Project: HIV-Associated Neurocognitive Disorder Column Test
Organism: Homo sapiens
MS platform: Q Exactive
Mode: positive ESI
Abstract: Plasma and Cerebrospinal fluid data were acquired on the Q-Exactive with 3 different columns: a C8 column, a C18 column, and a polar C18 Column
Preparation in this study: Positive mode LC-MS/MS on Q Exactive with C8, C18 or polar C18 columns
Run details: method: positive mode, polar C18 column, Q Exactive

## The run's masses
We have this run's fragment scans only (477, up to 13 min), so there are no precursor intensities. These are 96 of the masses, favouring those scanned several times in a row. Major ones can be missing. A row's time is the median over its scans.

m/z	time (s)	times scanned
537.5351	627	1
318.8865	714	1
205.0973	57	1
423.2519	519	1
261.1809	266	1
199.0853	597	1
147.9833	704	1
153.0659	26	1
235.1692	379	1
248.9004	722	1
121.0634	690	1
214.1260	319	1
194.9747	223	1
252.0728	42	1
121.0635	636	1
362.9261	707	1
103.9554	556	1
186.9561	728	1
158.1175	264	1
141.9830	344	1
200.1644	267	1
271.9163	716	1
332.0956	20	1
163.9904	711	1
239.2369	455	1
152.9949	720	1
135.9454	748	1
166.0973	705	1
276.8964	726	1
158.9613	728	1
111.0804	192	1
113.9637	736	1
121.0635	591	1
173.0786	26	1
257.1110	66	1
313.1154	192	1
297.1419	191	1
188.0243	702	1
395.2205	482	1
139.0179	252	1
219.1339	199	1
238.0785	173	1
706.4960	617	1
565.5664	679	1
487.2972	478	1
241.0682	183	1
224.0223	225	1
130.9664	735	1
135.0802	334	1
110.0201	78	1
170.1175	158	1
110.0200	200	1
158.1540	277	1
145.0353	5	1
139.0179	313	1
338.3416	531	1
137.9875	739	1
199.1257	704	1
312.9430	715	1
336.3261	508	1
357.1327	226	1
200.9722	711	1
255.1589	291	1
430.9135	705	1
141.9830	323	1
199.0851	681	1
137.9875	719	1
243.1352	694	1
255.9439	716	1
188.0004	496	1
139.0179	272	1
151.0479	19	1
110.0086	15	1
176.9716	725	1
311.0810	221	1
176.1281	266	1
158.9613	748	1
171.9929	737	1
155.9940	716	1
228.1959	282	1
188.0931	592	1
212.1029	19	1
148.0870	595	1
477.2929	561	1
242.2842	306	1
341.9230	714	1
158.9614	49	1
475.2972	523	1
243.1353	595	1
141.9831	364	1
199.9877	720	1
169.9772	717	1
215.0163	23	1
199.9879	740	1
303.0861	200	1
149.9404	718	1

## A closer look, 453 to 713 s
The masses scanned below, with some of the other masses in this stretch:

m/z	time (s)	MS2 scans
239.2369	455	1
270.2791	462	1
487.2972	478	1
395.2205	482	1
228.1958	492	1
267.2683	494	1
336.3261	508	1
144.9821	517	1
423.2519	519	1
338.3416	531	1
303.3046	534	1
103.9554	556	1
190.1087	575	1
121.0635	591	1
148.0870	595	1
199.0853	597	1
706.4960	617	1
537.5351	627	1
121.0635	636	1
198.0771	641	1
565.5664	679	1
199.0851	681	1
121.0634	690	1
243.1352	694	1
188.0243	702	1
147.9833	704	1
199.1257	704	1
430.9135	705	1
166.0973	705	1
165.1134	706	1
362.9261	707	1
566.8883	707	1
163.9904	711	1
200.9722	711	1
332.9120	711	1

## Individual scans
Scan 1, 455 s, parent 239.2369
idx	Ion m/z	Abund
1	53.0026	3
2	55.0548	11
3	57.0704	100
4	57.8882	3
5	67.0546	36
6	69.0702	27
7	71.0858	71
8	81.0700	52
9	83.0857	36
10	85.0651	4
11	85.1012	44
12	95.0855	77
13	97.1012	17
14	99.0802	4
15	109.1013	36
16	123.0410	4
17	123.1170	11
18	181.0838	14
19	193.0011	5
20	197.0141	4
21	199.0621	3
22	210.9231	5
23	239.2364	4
Ion formula C16H31O+; adduct and structure open. (p = 1.00).
Fragment ions:
  55.0548 C4H7+ (C12H24O lost)
  57.0704 C4H9+ (C12H22O lost)
  67.0546 C5H7+ (C11H24O lost)
  69.0702 C5H9+ (C11H22O lost)
  71.0858 C5H11+ (C11H20O lost)
  81.0700 C6H9+ (C10H22O lost)
  83.0857 C6H11+ (C10H20O lost)
  85.0651 C5H9O+ (C11H22 lost)
  85.1012 C6H13+ (C10H18O lost)
  95.0855 C7H11+ (C9H20O lost)
  97.1012 C7H13+ (C9H18O lost)
  99.0802 C6H11O+ (C10H20 lost)
  109.1013 C8H13+ (C8H18O lost)
  123.1170 C9H15+ (C7H16O lost)
  239.2364 C16H31O+ (precursor)

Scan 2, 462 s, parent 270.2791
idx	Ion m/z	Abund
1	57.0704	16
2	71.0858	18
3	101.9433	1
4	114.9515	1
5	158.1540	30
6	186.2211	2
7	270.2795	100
Likely formula C17H35NO ([M+H]+, ion C17H36NO+). (p = 0.97).
Fragment ions:
  57.0704 C4H9+
  71.0858 C5H11+ (C12H25NO lost)
  158.1540 C9H20NO+ (C8H16 lost)
  186.2211 C12H28N+ (C5H8O lost)
  270.2795 C17H36NO+ (precursor)
Candidates for C17H35NO [M+H]+, with the chance of each:
  N,N-bis(2-ethylhexyl)formamide, CCCCC(CC)CN(C=O)CC(CC)CCCC 0.28
  N,N-dioctylformamide, CCCCCCCCN(C=O)CCCCCCCC 0.06
  N-octylnonanamide, CCCCCCCCNC(=O)CCCCCCCC 0.04
  not listed 0.62

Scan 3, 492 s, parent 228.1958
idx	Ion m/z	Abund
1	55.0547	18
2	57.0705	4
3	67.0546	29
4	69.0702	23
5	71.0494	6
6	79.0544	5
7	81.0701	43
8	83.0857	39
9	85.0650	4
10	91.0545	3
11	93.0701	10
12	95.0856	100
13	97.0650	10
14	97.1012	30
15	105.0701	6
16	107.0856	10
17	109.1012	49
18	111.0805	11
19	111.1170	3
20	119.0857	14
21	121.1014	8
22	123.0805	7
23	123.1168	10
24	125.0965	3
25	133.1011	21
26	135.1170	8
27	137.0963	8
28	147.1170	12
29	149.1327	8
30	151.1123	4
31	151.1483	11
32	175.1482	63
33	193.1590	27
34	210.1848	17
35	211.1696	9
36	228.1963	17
Ion formula C13H26NO2+; adduct and structure open. (p = 1.00). Likely class: Fatty Acyls.
Fragment ions:
  55.0547 C4H7+ (C9H19NO2 lost)
  57.0705 C4H9+ (C9H17NO2 lost)
  67.0546 C5H7+ (C8H19NO2 lost)
  69.0702 C5H9+ (C8H17NO2 lost)
  71.0494 C4H7O+ (C9H19NO lost)
  79.0544 C6H7+
  81.0701 C6H9+ (C7H17NO2 lost)
  83.0857 C6H11+ (C7H15NO2 lost)
  93.0701 C7H9+
  95.0856 C7H11+ (C6H15NO2 lost)
  97.0650 C6H9O+ (C7H17NO lost)
  97.1012 C7H13+ (C6H13NO2 lost)
  105.0701 C8H9+
  107.0856 C8H11+
  109.1012 C8H13+ (C5H13NO2 lost)
  111.0805 C7H11O+ (C6H15NO lost)
  119.0857 C9H11+
  121.1014 C9H13+
  123.0805 C8H11O+
  123.1168 C9H15+ (C4H11NO2 lost)
  133.1011 C10H13+
  135.1170 C10H15+
  147.1170 C11H15+
  149.1327 C11H17+
  151.1123 C10H15O+
  151.1483 C11H19+ (C2H7NO2 lost)
  175.1482 C13H19+ (2 H2O + NH3 lost)
  193.1590 C13H21O+ (H2O + NH3 lost)
  210.1848 C13H24NO+ (H2O lost)
  211.1696 C13H23O2+ (NH3 lost)
  228.1963 C13H26NO2+ (precursor)

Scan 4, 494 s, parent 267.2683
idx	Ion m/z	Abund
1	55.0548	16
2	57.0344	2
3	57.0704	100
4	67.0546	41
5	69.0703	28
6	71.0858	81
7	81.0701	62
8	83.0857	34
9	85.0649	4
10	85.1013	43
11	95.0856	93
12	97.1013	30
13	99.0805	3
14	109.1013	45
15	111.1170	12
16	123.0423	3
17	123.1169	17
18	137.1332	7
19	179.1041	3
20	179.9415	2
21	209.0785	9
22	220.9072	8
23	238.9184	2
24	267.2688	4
Ion formula C18H35O+; adduct and structure open. (p = 1.00).
Fragment ions:
  55.0548 C4H7+
  57.0704 C4H9+
  67.0546 C5H7+
  69.0703 C5H9+ (C13H26O lost)
  71.0858 C5H11+ (C13H24O lost)
  81.0701 C6H9+ (C12H26O lost)
  83.0857 C6H11+ (C12H24O lost)
  85.0649 C5H9O+ (C13H26 lost)
  85.1013 C6H13+ (C12H22O lost)
  95.0856 C7H11+ (C11H24O lost)
  97.1013 C7H13+ (C11H22O lost)
  109.1013 C8H13+ (C10H22O lost)
  111.1170 C8H15+ (C10H20O lost)
  123.1169 C9H15+ (C9H20O lost)
  137.1332 C10H17+ (C8H18O lost)
  267.2688 C18H35O+ (precursor)

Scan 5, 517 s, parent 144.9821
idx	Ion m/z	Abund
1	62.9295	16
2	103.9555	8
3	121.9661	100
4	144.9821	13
Reads as inorganic or metal-containing ion. (p = 0.80)

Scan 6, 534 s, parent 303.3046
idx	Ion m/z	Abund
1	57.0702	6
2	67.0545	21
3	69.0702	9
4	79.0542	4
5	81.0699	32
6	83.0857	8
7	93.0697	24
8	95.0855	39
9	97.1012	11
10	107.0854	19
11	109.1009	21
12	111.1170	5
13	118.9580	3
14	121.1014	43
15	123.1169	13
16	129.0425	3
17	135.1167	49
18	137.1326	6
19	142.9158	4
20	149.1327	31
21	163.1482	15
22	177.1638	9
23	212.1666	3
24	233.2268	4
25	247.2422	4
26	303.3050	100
Ion formula C22H39+; adduct and structure open. Possibly formed in the source. (p = 0.98).
Fragment ions:
  57.0702 C4H9+
  67.0545 C5H7+
  69.0702 C5H9+
  79.0542 C6H7+
  81.0699 C6H9+
  83.0857 C6H11+
  93.0697 C7H9+
  95.0855 C7H11+
  97.1012 C7H13+
  107.0854 C8H11+ (C14H28 lost)
  109.1009 C8H13+ (C14H26 lost)
  111.1170 C8H15+ (C14H24 lost)
  121.1014 C9H13+ (C13H26 lost)
  123.1169 C9H15+ (C13H24 lost)
  135.1167 C10H15+ (C12H24 lost)
  137.1326 C10H17+ (C12H22 lost)
  149.1327 C11H17+ (C11H22 lost)
  163.1482 C12H19+ (C10H20 lost)
  177.1638 C13H21+ (C9H18 lost)
  233.2268 C17H29+ (C5H10 lost)
  247.2422 C18H31+ (C4H8 lost)
  303.3050 C22H39+ (precursor)

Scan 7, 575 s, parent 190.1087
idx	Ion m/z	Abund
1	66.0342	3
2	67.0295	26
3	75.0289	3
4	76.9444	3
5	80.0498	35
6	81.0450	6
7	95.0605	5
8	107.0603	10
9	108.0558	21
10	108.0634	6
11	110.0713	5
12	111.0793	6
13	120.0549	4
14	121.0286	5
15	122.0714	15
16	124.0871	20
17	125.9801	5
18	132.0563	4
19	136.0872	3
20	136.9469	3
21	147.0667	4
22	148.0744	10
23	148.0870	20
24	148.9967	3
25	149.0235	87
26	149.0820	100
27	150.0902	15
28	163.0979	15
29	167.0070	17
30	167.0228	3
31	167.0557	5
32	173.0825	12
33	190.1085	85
Ion formula C9H12N5+; adduct and structure open. (p = 0.93).
Fragment ions:
  67.0295 C3H3N2+ (C6H9N3 lost)
  80.0498 C5H6N+ (C4H6N4 lost)
  81.0450 C4H5N2+ (C5H7N3 lost)
  95.0605 C5H7N2+ (C4H5N3 lost)
  107.0603 C6H7N2+ (C3H5N3 lost)
  108.0558 C5H6N3+ (C4H6N2 lost)
  110.0713 C5H8N3+ (C4H4N2 lost)
  120.0549 C6H6N3+ (C3H6N2 lost)
  122.0714 C6H8N3+ (C3H4N2 lost)
  124.0871 C6H10N3+ (C3H2N2 lost)
  132.0563 C7H6N3+ (C2H6N2 lost)
  147.0667 C7H7N4+ (C2H5N lost)
  148.0870 C8H10N3+ (CH2N2 lost)
  149.0820 C7H9N4+ (C2H3N lost)
  150.0902 C7H10N4+•
  163.0979 C8H11N4+ (HCN lost)
  173.0825 C9H9N4+ (NH3 lost)
  190.1085 C9H12N5+ (precursor)

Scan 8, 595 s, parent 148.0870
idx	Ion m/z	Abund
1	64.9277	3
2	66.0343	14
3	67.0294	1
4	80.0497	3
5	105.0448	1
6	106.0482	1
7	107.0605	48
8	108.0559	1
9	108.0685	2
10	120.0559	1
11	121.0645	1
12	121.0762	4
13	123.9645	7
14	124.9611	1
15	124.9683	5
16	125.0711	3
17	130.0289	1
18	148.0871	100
Ion formula C8H10N3+; adduct and structure open. (p = 1.00).
Fragment ions:
  66.0343 C4H4N+ (C4H6N2 lost)
  80.0497 C5H6N+ (C3H4N2 lost)
  107.0605 C6H7N2+ (C2H3N lost)
  121.0762 C7H9N2+ (HCN lost)
  148.0871 C8H10N3+ (precursor)

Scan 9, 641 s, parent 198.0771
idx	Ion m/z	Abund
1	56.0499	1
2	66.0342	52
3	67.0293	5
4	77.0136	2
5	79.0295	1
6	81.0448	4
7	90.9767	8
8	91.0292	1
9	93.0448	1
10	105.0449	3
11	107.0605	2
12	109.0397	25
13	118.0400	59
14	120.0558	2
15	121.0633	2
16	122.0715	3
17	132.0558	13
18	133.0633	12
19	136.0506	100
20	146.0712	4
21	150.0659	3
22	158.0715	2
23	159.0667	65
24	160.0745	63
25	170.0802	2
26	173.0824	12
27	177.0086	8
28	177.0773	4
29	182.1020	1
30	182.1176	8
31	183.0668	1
Losses from the precursor: C5H8O4 to 66.0342. Low-mass fragments fit 159.0667 C8H7N4+, 132.0558 C7H6N3+, 118.0400 C6H4N3+, 66.0342 C4H4N+. No confident formula. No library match.

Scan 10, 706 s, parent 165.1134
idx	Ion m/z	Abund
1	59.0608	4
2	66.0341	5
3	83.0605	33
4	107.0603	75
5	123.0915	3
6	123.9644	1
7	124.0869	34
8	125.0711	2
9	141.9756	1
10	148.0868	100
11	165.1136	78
Ion formula C8H13N4+; adduct and structure open. (p = 1.00).
Fragment ions:
  59.0608 C2H7N2+ (C6H6N2 lost)
  66.0341 C4H4N+ (C4H9N3 lost)
  83.0605 C4H7N2+ (C4H6N2 lost)
  107.0603 C6H7N2+ (C2H6N2 lost)
  124.0869 C6H10N3+ (C2H3N lost)
  148.0868 C8H10N3+ (NH3 lost)
  165.1136 C8H13N4+ (precursor)

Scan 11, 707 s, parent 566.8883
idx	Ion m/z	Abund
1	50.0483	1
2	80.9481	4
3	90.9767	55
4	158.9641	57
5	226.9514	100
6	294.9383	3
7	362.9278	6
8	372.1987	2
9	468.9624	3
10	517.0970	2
Reads as salt cluster ion. (p = 0.80)

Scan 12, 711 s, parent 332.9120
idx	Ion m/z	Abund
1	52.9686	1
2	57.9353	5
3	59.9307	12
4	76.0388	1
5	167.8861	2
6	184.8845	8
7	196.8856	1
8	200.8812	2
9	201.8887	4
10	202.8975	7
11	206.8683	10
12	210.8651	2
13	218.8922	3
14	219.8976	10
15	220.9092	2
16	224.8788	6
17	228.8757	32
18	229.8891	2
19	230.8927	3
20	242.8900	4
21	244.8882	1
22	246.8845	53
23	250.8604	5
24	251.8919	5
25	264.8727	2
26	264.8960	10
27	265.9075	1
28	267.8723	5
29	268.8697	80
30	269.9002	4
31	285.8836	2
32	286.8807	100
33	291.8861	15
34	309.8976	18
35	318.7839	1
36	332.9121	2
Reads as inorganic or metal-containing ion. (p = 0.80)

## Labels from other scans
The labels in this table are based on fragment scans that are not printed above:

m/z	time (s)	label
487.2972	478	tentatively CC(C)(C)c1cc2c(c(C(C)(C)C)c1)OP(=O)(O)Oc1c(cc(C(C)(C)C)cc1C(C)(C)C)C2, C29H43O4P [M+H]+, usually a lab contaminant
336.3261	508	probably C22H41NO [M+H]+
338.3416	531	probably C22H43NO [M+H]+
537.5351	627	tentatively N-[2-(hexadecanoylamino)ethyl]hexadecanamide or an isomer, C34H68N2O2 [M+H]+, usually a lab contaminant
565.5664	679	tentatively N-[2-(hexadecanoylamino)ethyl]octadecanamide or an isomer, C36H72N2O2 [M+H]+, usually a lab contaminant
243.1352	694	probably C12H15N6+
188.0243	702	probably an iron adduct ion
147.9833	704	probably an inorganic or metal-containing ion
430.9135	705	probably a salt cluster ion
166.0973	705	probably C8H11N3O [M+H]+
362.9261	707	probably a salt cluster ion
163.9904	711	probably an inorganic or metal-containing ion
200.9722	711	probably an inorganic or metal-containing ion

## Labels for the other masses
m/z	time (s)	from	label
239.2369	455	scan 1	C16H31O+
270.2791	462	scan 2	probably C17H35NO [M+H]+
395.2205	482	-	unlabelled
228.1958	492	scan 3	C13H26NO2+
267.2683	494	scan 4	C18H35O+
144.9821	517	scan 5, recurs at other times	probably an inorganic or metal-containing ion (perhaps background, or a peak's tail)
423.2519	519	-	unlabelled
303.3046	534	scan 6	C22H39+
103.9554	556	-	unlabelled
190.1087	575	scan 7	C9H12N5+
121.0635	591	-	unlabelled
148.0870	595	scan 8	C8H10N3+
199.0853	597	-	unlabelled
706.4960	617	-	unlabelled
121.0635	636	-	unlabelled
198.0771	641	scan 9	unlabelled
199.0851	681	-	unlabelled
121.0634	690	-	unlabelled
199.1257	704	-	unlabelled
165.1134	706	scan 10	C8H13N4+
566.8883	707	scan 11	probably a salt cluster ion
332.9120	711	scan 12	probably an inorganic or metal-containing ion